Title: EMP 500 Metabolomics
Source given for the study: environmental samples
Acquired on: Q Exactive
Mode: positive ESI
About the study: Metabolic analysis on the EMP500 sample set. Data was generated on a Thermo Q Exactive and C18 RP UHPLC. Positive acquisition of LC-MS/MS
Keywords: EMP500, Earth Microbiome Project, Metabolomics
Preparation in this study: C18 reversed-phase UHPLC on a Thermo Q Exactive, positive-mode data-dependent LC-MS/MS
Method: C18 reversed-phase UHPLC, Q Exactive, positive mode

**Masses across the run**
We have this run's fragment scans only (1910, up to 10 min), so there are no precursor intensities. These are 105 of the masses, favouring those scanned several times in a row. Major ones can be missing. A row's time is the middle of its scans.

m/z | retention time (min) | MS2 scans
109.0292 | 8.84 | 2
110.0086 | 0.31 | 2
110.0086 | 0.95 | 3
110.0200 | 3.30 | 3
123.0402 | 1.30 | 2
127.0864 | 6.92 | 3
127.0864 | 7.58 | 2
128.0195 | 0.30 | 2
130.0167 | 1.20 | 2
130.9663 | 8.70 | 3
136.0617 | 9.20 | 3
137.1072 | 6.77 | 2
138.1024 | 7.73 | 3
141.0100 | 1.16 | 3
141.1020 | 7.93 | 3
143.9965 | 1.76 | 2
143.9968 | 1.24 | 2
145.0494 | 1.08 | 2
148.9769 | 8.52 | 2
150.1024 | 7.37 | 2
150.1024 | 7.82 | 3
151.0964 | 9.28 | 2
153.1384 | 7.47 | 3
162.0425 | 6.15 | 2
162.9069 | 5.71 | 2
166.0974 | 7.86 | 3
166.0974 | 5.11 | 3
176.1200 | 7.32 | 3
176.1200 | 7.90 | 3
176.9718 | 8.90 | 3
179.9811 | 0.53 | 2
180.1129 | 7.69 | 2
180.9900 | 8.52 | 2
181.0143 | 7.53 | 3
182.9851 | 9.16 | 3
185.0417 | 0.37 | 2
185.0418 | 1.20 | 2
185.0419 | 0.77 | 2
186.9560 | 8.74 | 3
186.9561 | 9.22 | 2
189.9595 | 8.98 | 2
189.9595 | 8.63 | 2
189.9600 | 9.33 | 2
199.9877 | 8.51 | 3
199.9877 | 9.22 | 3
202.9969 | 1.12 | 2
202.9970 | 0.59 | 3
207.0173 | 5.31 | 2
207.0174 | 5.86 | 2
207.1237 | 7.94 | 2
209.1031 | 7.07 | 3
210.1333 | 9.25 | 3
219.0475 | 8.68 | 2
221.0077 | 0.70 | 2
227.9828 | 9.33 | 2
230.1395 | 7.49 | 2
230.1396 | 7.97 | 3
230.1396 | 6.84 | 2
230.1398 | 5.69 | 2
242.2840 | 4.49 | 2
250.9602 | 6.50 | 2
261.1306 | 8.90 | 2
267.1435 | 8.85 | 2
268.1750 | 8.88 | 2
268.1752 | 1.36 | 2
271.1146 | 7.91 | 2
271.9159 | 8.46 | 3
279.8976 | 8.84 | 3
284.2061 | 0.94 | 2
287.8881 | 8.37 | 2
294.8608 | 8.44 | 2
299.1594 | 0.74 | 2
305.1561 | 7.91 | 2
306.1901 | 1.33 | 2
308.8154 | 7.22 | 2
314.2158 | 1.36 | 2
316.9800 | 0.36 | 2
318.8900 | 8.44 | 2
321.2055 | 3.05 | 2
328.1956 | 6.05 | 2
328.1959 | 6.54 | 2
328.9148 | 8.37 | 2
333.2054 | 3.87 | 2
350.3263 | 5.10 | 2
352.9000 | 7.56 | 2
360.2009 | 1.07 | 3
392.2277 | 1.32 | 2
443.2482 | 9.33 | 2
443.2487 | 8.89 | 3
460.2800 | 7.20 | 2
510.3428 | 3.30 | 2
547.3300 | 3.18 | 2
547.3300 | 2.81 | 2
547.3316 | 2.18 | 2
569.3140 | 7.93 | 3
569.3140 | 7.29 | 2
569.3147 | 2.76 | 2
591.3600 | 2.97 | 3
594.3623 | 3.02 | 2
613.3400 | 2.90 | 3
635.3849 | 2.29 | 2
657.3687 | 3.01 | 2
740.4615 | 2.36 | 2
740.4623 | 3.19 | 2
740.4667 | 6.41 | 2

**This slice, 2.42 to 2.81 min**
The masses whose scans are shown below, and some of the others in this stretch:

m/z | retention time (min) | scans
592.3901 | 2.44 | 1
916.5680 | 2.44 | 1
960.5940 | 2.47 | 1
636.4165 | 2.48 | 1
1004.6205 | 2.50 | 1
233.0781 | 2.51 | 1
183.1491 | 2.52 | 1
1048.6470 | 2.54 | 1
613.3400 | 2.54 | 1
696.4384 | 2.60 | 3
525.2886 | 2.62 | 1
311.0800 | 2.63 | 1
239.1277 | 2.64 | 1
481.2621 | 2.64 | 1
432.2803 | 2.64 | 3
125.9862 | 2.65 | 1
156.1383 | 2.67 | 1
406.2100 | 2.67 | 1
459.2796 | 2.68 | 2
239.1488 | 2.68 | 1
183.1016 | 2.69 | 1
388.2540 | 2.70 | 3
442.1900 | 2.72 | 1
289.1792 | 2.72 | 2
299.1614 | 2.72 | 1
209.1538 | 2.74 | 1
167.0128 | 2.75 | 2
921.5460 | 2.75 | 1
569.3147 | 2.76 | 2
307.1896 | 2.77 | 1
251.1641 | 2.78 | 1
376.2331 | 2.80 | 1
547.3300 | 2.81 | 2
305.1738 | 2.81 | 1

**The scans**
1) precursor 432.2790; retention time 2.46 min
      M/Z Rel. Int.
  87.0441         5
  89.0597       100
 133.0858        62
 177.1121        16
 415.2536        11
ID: Likely Nonaethylene glycol, OCCOCCOCCOCCOCCOCCOCCOCCOCCO (C18H38O10, [M+NH4]+). Confidence 0.88.
Structure candidates for C18H38O10 [M+NH4]+, most likely first: Nonaethylene glycol, OCCOCCOCCOCCOCCOCCOCCOCCOCCO: 88%; other: 12%
Assigned peaks: m/z 87.0441 C4H7O2+; m/z 89.0597 C4H9O2+; m/z 177.1121 C8H17O4+; m/z 415.2536 C18H39O10+ (loss of NH3)

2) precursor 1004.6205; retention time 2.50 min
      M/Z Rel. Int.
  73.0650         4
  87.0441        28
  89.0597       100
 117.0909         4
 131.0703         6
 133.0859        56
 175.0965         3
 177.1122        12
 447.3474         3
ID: Likely OCCOCCOCCOCCOCCOCCOCCOCCOCCOCCOCCOCCOCCOCCOCCOCCOCCOCCOCCOCCOCCOCCO (C44H90O23, [M+NH4]+). Confidence 0.75.
Structure candidates for C44H90O23 [M+NH4]+, most likely first: OCCOCCOCCOCCOCCOCCOCCOCCOCCOCCOCCOCCOCCOCCOCCOCCOCCOCCOCCOCCOCCOCCO: 75%; other: 25%
Assigned peaks: m/z 87.0441 C4H7O2+; m/z 89.0597 C4H9O2+; m/z 131.0703 C6H11O3+; m/z 177.1122 C8H17O4+

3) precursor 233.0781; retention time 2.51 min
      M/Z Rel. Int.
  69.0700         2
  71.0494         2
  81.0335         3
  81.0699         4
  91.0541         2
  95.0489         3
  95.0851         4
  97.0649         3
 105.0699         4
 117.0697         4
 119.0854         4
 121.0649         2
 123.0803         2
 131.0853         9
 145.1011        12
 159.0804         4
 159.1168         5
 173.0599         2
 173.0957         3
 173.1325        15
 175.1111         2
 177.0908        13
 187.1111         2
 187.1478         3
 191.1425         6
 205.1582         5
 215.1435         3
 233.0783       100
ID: Likely formula C11H14O4 ([M+Na]+, ion C11H14NaO4+). Confidence 0.92.
Assigned peaks: m/z 69.0700 C5H9+; m/z 71.0494 C4H7O+; m/z 81.0335 C5H5O+; m/z 81.0699 C6H9+; m/z 91.0541 C7H7+; m/z 95.0489 C6H7O+; m/z 95.0851 C7H11+; m/z 97.0649 C6H9O+; m/z 105.0699 C8H9+; m/z 117.0697 C9H9+; m/z 119.0854 C9H11+; m/z 121.0649 C8H9O+; m/z 123.0803 C8H11O+; m/z 131.0853 C10H11+; m/z 159.0804 C11H11O+; m/z 173.0599 C11H9O2+; m/z 233.0783 C11H14NaO4+ (precursor)

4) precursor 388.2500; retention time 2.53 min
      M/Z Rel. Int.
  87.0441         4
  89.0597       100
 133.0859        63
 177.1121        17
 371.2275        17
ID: Small ions: 89.0597 C4H9O2+. Often a marker: 89.0597 (polyethylene glycol unit); isomers are possible. Formula candidates: C20H38NO4S+ 0.12.

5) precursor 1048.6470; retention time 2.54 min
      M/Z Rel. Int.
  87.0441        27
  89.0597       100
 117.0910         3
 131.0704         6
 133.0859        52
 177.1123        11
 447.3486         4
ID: Tentatively OCCOCCOCCOCCOCCOCCOCCOCCOCCOCCOCCOCCOCCOCCOCCOCCOCCOCCOCCOCCOCCOCCOCCO (C46H94O24, [M+NH4]+). Confidence 0.67.
Structure candidates for C46H94O24 [M+NH4]+, most likely first: OCCOCCOCCOCCOCCOCCOCCOCCOCCOCCOCCOCCOCCOCCOCCOCCOCCOCCOCCOCCOCCOCCOCCO: 67%; other: 33%
Assigned peaks: m/z 87.0441 C4H7O2+; m/z 89.0597 C4H9O2+; m/z 131.0704 C6H11O3+; m/z 177.1123 C8H17O4+

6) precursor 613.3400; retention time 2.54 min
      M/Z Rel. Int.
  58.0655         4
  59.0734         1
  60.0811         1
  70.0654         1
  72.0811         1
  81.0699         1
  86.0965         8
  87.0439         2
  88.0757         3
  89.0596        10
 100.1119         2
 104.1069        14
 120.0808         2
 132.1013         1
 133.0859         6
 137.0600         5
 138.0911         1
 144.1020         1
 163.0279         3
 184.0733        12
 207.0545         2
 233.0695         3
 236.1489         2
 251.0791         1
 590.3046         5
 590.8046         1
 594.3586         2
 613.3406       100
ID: Small ions: 144.1020 C7H14NO2+, 138.0911 C8H12NO+, 137.0600 C8H9O2+, 120.0808 C8H10N+, 104.1069 C5H14NO+, 100.1119 C6H14N+, 89.0596 C4H9O2+, 88.0757 C4H10NO+, 87.0439 C4H7O2+, 86.0965 C5H12N+, 81.0699 C6H9+, 72.0811 C4H10N+, 70.0654 C4H8N+, 60.0811 C3H10N+, 58.0655 C3H8N+. Often a marker: 104.1069 (choline), 89.0596 (polyethylene glycol unit); isomers are possible.

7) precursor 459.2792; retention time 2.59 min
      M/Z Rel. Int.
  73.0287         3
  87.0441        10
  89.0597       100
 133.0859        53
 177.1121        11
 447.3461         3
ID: Tentatively decaethylene glycol, OCCOCCOCCOCCOCCOCCOCCOCCOCCOCCO (C20H42O11, [M+H]+). Confidence 0.67.
Structure candidates for C20H42O11 [M+H]+, most likely first: decaethylene glycol, OCCOCCOCCOCCOCCOCCOCCOCCOCCOCCO: 67%; other: 33%
Assigned peaks: m/z 87.0441 C4H7O2+; m/z 89.0597 C4H9O2+; m/z 177.1121 C8H17O4+

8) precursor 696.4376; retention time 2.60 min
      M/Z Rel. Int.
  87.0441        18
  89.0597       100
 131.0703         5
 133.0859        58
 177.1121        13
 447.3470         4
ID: Likely HO-PEG15-OH, OCCOCCOCCOCCOCCOCCOCCOCCOCCOCCOCCOCCOCCOCCOCCO (C30H62O16, [M+NH4]+). Confidence 0.89.
Structure candidates for C30H62O16 [M+NH4]+, most likely first: HO-PEG15-OH, OCCOCCOCCOCCOCCOCCOCCOCCOCCOCCOCCOCCOCCOCCOCCO: 89%; other: 11%
Assigned peaks: m/z 87.0441 C4H7O2+; m/z 89.0597 C4H9O2+; m/z 131.0703 C6H11O3+; m/z 177.1121 C8H17O4+

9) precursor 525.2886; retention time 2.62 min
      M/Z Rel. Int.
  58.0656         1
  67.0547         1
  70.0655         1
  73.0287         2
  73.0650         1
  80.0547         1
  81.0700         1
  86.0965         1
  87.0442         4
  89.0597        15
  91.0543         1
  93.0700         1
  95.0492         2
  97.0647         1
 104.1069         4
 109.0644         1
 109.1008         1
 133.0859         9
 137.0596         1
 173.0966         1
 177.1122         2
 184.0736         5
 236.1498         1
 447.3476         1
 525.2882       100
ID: Likely undecaethylene glycol, OCCOCCOCCOCCOCCOCCOCCOCCOCCOCCOCCO (C22H46O12, [M+Na]+). Confidence 0.87. Likely class: Organooxygen compounds. Another ion of the same compound would help confirm this.
Assigned peaks: m/z 73.0287 C3H5O2+; m/z 73.0650 C4H9O+; m/z 81.0700 C6H9+; m/z 87.0442 C4H7O2+; m/z 89.0597 C4H9O2+; m/z 91.0543 C7H7+; m/z 93.0700 C7H9+; m/z 95.0492 C6H7O+; m/z 109.0644 C7H9O+; m/z 177.1122 C8H17O4+; m/z 525.2882 C22H46NaO12+ (precursor)

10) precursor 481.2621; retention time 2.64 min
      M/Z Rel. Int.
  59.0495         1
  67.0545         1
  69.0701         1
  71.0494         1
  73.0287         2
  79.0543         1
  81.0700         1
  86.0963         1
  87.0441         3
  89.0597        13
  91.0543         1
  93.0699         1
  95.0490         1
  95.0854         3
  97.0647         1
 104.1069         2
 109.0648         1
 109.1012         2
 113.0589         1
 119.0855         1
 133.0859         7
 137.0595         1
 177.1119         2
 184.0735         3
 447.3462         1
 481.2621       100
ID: [M+NH4]+ of C25H34O8; a weak lead is OCC1OC(OC(CCCCc2ccc(O)cc2)CCc2ccc(O)cc2)C(O)C(O)C1O or something close to it. The selected precursor is its M+1 isotope peak. Confidence 0.64.

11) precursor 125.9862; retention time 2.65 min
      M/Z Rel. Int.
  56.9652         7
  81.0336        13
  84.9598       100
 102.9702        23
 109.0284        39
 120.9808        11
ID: Reads as inorganic or metal-containing ion. Confidence 0.80.

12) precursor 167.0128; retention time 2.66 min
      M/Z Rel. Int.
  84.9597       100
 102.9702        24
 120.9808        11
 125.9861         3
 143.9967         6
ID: Reads as inorganic or metal-containing ion. Confidence 0.80.

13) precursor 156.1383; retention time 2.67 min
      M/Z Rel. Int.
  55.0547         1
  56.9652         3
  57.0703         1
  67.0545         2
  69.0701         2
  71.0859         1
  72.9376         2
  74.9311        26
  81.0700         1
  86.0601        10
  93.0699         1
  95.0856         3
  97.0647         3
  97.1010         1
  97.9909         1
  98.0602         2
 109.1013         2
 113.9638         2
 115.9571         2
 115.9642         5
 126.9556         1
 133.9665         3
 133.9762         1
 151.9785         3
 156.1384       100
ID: Likely formula C9H17NO ([M+H]+, ion C9H18NO+).

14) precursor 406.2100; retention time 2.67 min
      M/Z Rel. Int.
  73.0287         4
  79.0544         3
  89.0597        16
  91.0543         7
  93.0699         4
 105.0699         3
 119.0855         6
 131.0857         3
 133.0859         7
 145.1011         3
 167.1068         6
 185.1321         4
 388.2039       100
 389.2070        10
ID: Small ions: 119.0855 C9H11+, 91.0543 C7H7+, 89.0597 C4H9O2+. Often a marker: 89.0597 (polyethylene glycol unit); isomers are possible.

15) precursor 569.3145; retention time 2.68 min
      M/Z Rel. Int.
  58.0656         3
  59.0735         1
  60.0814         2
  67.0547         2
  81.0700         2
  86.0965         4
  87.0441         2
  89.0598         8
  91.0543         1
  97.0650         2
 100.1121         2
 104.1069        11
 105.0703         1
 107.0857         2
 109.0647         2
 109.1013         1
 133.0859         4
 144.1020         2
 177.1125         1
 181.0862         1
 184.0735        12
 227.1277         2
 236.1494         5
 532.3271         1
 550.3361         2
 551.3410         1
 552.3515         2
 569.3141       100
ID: Small ions: 144.1020 C7H14NO2+, 109.1013 C8H13+, 109.0647 C7H9O+, 107.0857 C8H11+, 105.0703 C8H9+, 104.1069 C5H14NO+, 100.1121 C6H14N+, 97.0650 C6H9O+, 91.0543 C7H7+, 89.0598 C4H9O2+, 87.0441 C4H7O2+, 86.0965 C5H12N+, 81.0700 C6H9+, 67.0547 C5H7+, 58.0656 C3H8N+. Often a marker: 104.1069 (choline), 89.0598 (polyethylene glycol unit); isomers are possible.

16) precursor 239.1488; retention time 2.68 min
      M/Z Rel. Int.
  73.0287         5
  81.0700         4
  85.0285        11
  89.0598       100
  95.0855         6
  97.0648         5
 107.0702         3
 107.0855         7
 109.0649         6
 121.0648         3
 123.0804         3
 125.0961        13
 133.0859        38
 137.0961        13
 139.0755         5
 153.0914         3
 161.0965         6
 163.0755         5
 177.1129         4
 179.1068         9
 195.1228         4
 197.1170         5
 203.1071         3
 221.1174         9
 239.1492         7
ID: Likely pentaethylene glycol, OCCOCCOCCOCCOCCO (C10H22O6, [M+H]+). Confidence 0.84.
Structure candidates for C10H22O6 [M+H]+, most likely first: pentaethylene glycol, OCCOCCOCCOCCOCCO: 84%; other: 16%
Assigned peaks: m/z 73.0287 C3H5O2+; m/z 85.0285 C4H5O2+; m/z 89.0598 C4H9O2+; m/z 95.0855 C7H11+; m/z 97.0648 C6H9O+; m/z 107.0855 C8H11+; m/z 109.0649 C7H9O+; m/z 125.0961 C8H13O+; m/z 137.0961 C9H13O+; m/z 139.0755 C8H11O2+; m/z 177.1129 C8H17O4+ (loss of C2H6O2); m/z 239.1492 C10H23O6+ (precursor)

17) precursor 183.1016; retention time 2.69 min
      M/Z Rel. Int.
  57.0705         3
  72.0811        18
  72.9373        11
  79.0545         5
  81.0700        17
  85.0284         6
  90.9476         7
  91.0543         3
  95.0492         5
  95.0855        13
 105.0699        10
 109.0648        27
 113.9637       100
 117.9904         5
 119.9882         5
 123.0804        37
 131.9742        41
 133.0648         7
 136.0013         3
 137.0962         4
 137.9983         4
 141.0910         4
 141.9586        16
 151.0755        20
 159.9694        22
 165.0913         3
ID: The ion is C10H15O3+. This scan alone may not settle the call. Some main peaks are unassigned, so the spectrum may be mixed.

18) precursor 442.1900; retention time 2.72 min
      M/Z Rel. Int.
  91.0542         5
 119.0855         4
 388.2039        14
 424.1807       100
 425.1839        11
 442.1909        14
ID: Losses from the precursor: H2O to 424.1807. Small ions: 91.0542 C7H7+. Formula candidates: C23H34Cl2NO3+ 0.12.

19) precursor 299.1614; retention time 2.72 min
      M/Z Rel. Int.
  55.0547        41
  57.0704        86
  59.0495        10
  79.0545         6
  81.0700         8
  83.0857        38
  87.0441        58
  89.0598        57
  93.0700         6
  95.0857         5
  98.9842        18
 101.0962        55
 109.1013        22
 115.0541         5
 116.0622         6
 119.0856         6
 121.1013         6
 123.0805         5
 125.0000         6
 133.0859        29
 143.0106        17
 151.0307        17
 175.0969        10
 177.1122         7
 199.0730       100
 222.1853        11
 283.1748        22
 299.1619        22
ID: Tentatively Bis(2-butoxyethyl) hydrogen phosphate, CCCCOCCOP(=O)(O)OCCOCCCC (C12H27O6P, [M+H]+). Confidence 0.52. Likely class: Organic phosphoric acids and derivatives.
Structure candidates for C12H27O6P [M+H]+, most likely first: Bis(2-butoxyethyl) hydrogen phosphate, CCCCOCCOP(=O)(O)OCCOCCCC: 52%; bis(2-butan-2-yloxyethyl) hydrogen phosphate, CCC(C)OCCOP(=O)(O)OCCOC(C)CC: 8%; bis[2-(2-methylpropoxy)ethyl] hydrogen phosphate, CC(C)COCCOP(=O)(O)OCCOCC(C)C: 7%; bis(3-propoxypropyl) hydrogen phosphate, CCCOCCCOP(=O)(O)OCCCOCCC: 4%; other: 29%
Assigned peaks: m/z 55.0547 C4H7+; m/z 57.0704 C4H9+; m/z 59.0495 C3H7O+; m/z 79.0545 C6H7+; m/z 81.0700 C6H9+; m/z 83.0857 C6H11+; m/z 87.0441 C4H7O2+; m/z 89.0598 C4H9O2+; m/z 93.0700 C7H9+; m/z 95.0857 C7H11+; m/z 98.9842 H4O4P+; m/z 101.0962 C6H13O+; m/z 109.1013 C8H13+; m/z 115.0541 C9H7+; m/z 119.0856 C9H11+; m/z 121.1013 C9H13+; m/z 123.0805 C8H11O+; m/z 125.0000 C2H6O4P+; m/z 143.0106 C2H8O5P+; m/z 199.0730 C6H16O5P+; m/z 299.1619 C12H28O6P+ (precursor)

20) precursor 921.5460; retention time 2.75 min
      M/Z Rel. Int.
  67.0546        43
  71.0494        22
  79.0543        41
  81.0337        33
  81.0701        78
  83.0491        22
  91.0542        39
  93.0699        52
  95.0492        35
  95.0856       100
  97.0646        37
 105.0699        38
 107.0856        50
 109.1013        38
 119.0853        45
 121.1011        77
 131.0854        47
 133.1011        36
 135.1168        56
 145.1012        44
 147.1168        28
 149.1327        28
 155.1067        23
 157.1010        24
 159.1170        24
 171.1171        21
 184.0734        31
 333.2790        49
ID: Small ions: 171.1171 C13H15+, 159.1170 C12H15+, 157.1010 C12H13+, 155.1067 C9H15O2+, 149.1327 C11H17+, 147.1168 C11H15+, 145.1012 C11H13+, 135.1168 C10H15+, 131.0854 C10H11+, 121.1011 C9H13+, 119.0853 C9H11+, 109.1013 C8H13+, 107.0856 C8H11+, 105.0699 C8H9+, 97.0646 C6H9O+, 95.0856 C7H11+, 95.0492 C6H7O+, 93.0699 C7H9+, 91.0542 C7H7+, 83.0491 C5H7O+, 81.0701 C6H9+, 81.0337 C5H5O+, 79.0543 C6H7+, 71.0494 C4H7O+, 67.0546 C5H7+. Often a marker: 91.0542 (benzyl or tropylium); isomers are possible.

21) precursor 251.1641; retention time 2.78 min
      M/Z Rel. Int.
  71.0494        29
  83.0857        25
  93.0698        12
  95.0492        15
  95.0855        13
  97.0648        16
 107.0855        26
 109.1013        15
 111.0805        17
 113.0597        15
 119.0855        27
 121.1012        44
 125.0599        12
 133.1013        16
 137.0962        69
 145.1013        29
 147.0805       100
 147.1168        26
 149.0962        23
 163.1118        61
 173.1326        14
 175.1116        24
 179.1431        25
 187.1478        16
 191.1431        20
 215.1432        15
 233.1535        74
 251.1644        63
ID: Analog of Rupestonic acid (C=C(C(=O)O)C1CCC(C)C2CC(=O)C(C)=C2C1); mass difference +2.0157, +H2. 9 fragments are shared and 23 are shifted. That gives C15H22O3 ([M+H]+). The link is tentative.
Assigned peaks: m/z 71.0494 C4H7O+; m/z 83.0857 C6H11+; m/z 93.0698 C7H9+; m/z 95.0492 C6H7O+; m/z 95.0855 C7H11+; m/z 97.0648 C6H9O+; m/z 107.0855 C8H11+; m/z 109.1013 C8H13+; m/z 111.0805 C7H11O+; m/z 119.0855 C9H11+; m/z 121.1012 C9H13+; m/z 125.0599 C7H9O2+; m/z 137.0962 C9H13O+; m/z 145.1013 C11H13+; m/z 147.0805 C10H11O+; m/z 147.1168 C11H15+; m/z 149.0962 C10H13O+; m/z 163.1118 C11H15O+ (loss of C4H8O2); m/z 173.1326 C13H17+ (loss of C2H6O3); m/z 175.1116 C12H15O+ (loss of C3H8O2); m/z 179.1431 C12H19O+ (loss of C3H4O2); m/z 187.1478 C14H19+ (loss of CH2O2 + H2O); m/z 191.1431 C13H19O+ (loss of C2H4O2); m/z 215.1432 C15H19O+ (loss of 2 H2O); m/z 233.1535 C15H21O2+ (loss of H2O); m/z 251.1644 C15H23O3+ (precursor)

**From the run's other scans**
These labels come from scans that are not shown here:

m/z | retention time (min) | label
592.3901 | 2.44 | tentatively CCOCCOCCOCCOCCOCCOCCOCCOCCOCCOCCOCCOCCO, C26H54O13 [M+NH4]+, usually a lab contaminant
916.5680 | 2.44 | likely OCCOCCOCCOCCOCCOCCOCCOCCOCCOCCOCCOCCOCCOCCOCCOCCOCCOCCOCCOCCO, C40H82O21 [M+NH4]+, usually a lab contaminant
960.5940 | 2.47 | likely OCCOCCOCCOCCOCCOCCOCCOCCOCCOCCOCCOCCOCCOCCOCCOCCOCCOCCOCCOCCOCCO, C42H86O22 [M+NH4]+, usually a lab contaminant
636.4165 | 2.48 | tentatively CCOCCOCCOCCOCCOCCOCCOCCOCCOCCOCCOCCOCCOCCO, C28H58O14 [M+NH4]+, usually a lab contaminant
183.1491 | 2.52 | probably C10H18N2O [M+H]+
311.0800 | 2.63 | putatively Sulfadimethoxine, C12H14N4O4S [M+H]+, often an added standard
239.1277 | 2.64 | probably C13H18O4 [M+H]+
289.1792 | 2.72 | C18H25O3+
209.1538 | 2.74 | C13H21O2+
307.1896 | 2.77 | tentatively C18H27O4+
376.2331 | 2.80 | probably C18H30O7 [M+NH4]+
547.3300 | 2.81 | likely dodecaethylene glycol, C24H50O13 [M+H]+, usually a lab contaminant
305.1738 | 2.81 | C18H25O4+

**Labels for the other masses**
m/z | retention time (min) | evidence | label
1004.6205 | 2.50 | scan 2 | likely OCCOCCOCCOCCOCCOCCOCCOCCOCCOCCOCCOCCOCCOCCOCCOCCOCCOCCOCCOCCOCCOCCO, C44H90O23 [M+NH4]+, usually a lab contaminant
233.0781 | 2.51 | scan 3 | probably C11H14O4 [M+Na]+
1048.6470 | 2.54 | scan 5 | tentatively OCCOCCOCCOCCOCCOCCOCCOCCOCCOCCOCCOCCOCCOCCOCCOCCOCCOCCOCCOCCOCCOCCOCCO, C46H94O24 [M+NH4]+, usually a lab contaminant
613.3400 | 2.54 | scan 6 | unknown
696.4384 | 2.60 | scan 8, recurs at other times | likely HO-PEG15-OH, C30H62O16 [M+NH4]+, usually a lab contaminant (perhaps background, or a peak's tail)
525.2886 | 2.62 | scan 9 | likely undecaethylene glycol, C22H46O12 [M+Na]+, usually a lab contaminant
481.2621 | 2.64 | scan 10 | perhaps an isotope peak of C25H38NO8+
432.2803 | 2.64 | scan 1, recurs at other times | likely Nonaethylene glycol, C18H38O10 [M+NH4]+, usually a lab contaminant (perhaps background, or a peak's tail)
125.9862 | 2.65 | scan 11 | probably an inorganic or metal-containing ion
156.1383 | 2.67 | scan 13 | probably C9H17NO [M+H]+
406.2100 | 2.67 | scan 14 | unknown
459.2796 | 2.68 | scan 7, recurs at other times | tentatively decaethylene glycol, C20H42O11 [M+H]+, usually a lab contaminant (perhaps background, or a peak's tail)
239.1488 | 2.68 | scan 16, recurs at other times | likely pentaethylene glycol, C10H22O6 [M+H]+, usually a lab contaminant (perhaps background, or a peak's tail)
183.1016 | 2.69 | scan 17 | probably C10H15O3+ (the spectrum may be mixed)
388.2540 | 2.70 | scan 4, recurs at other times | unknown (perhaps background, or a peak's tail)
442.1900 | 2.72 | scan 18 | unknown
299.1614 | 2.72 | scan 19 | tentatively Bis(2-butoxyethyl) hydrogen phosphate, C12H27O6P [M+H]+, usually a lab contaminant
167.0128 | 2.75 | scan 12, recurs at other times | probably an inorganic or metal-containing ion (perhaps background, or a peak's tail)
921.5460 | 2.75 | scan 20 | unknown
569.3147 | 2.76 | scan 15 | unknown
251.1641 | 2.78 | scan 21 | probably C15H22O3 [M+H]+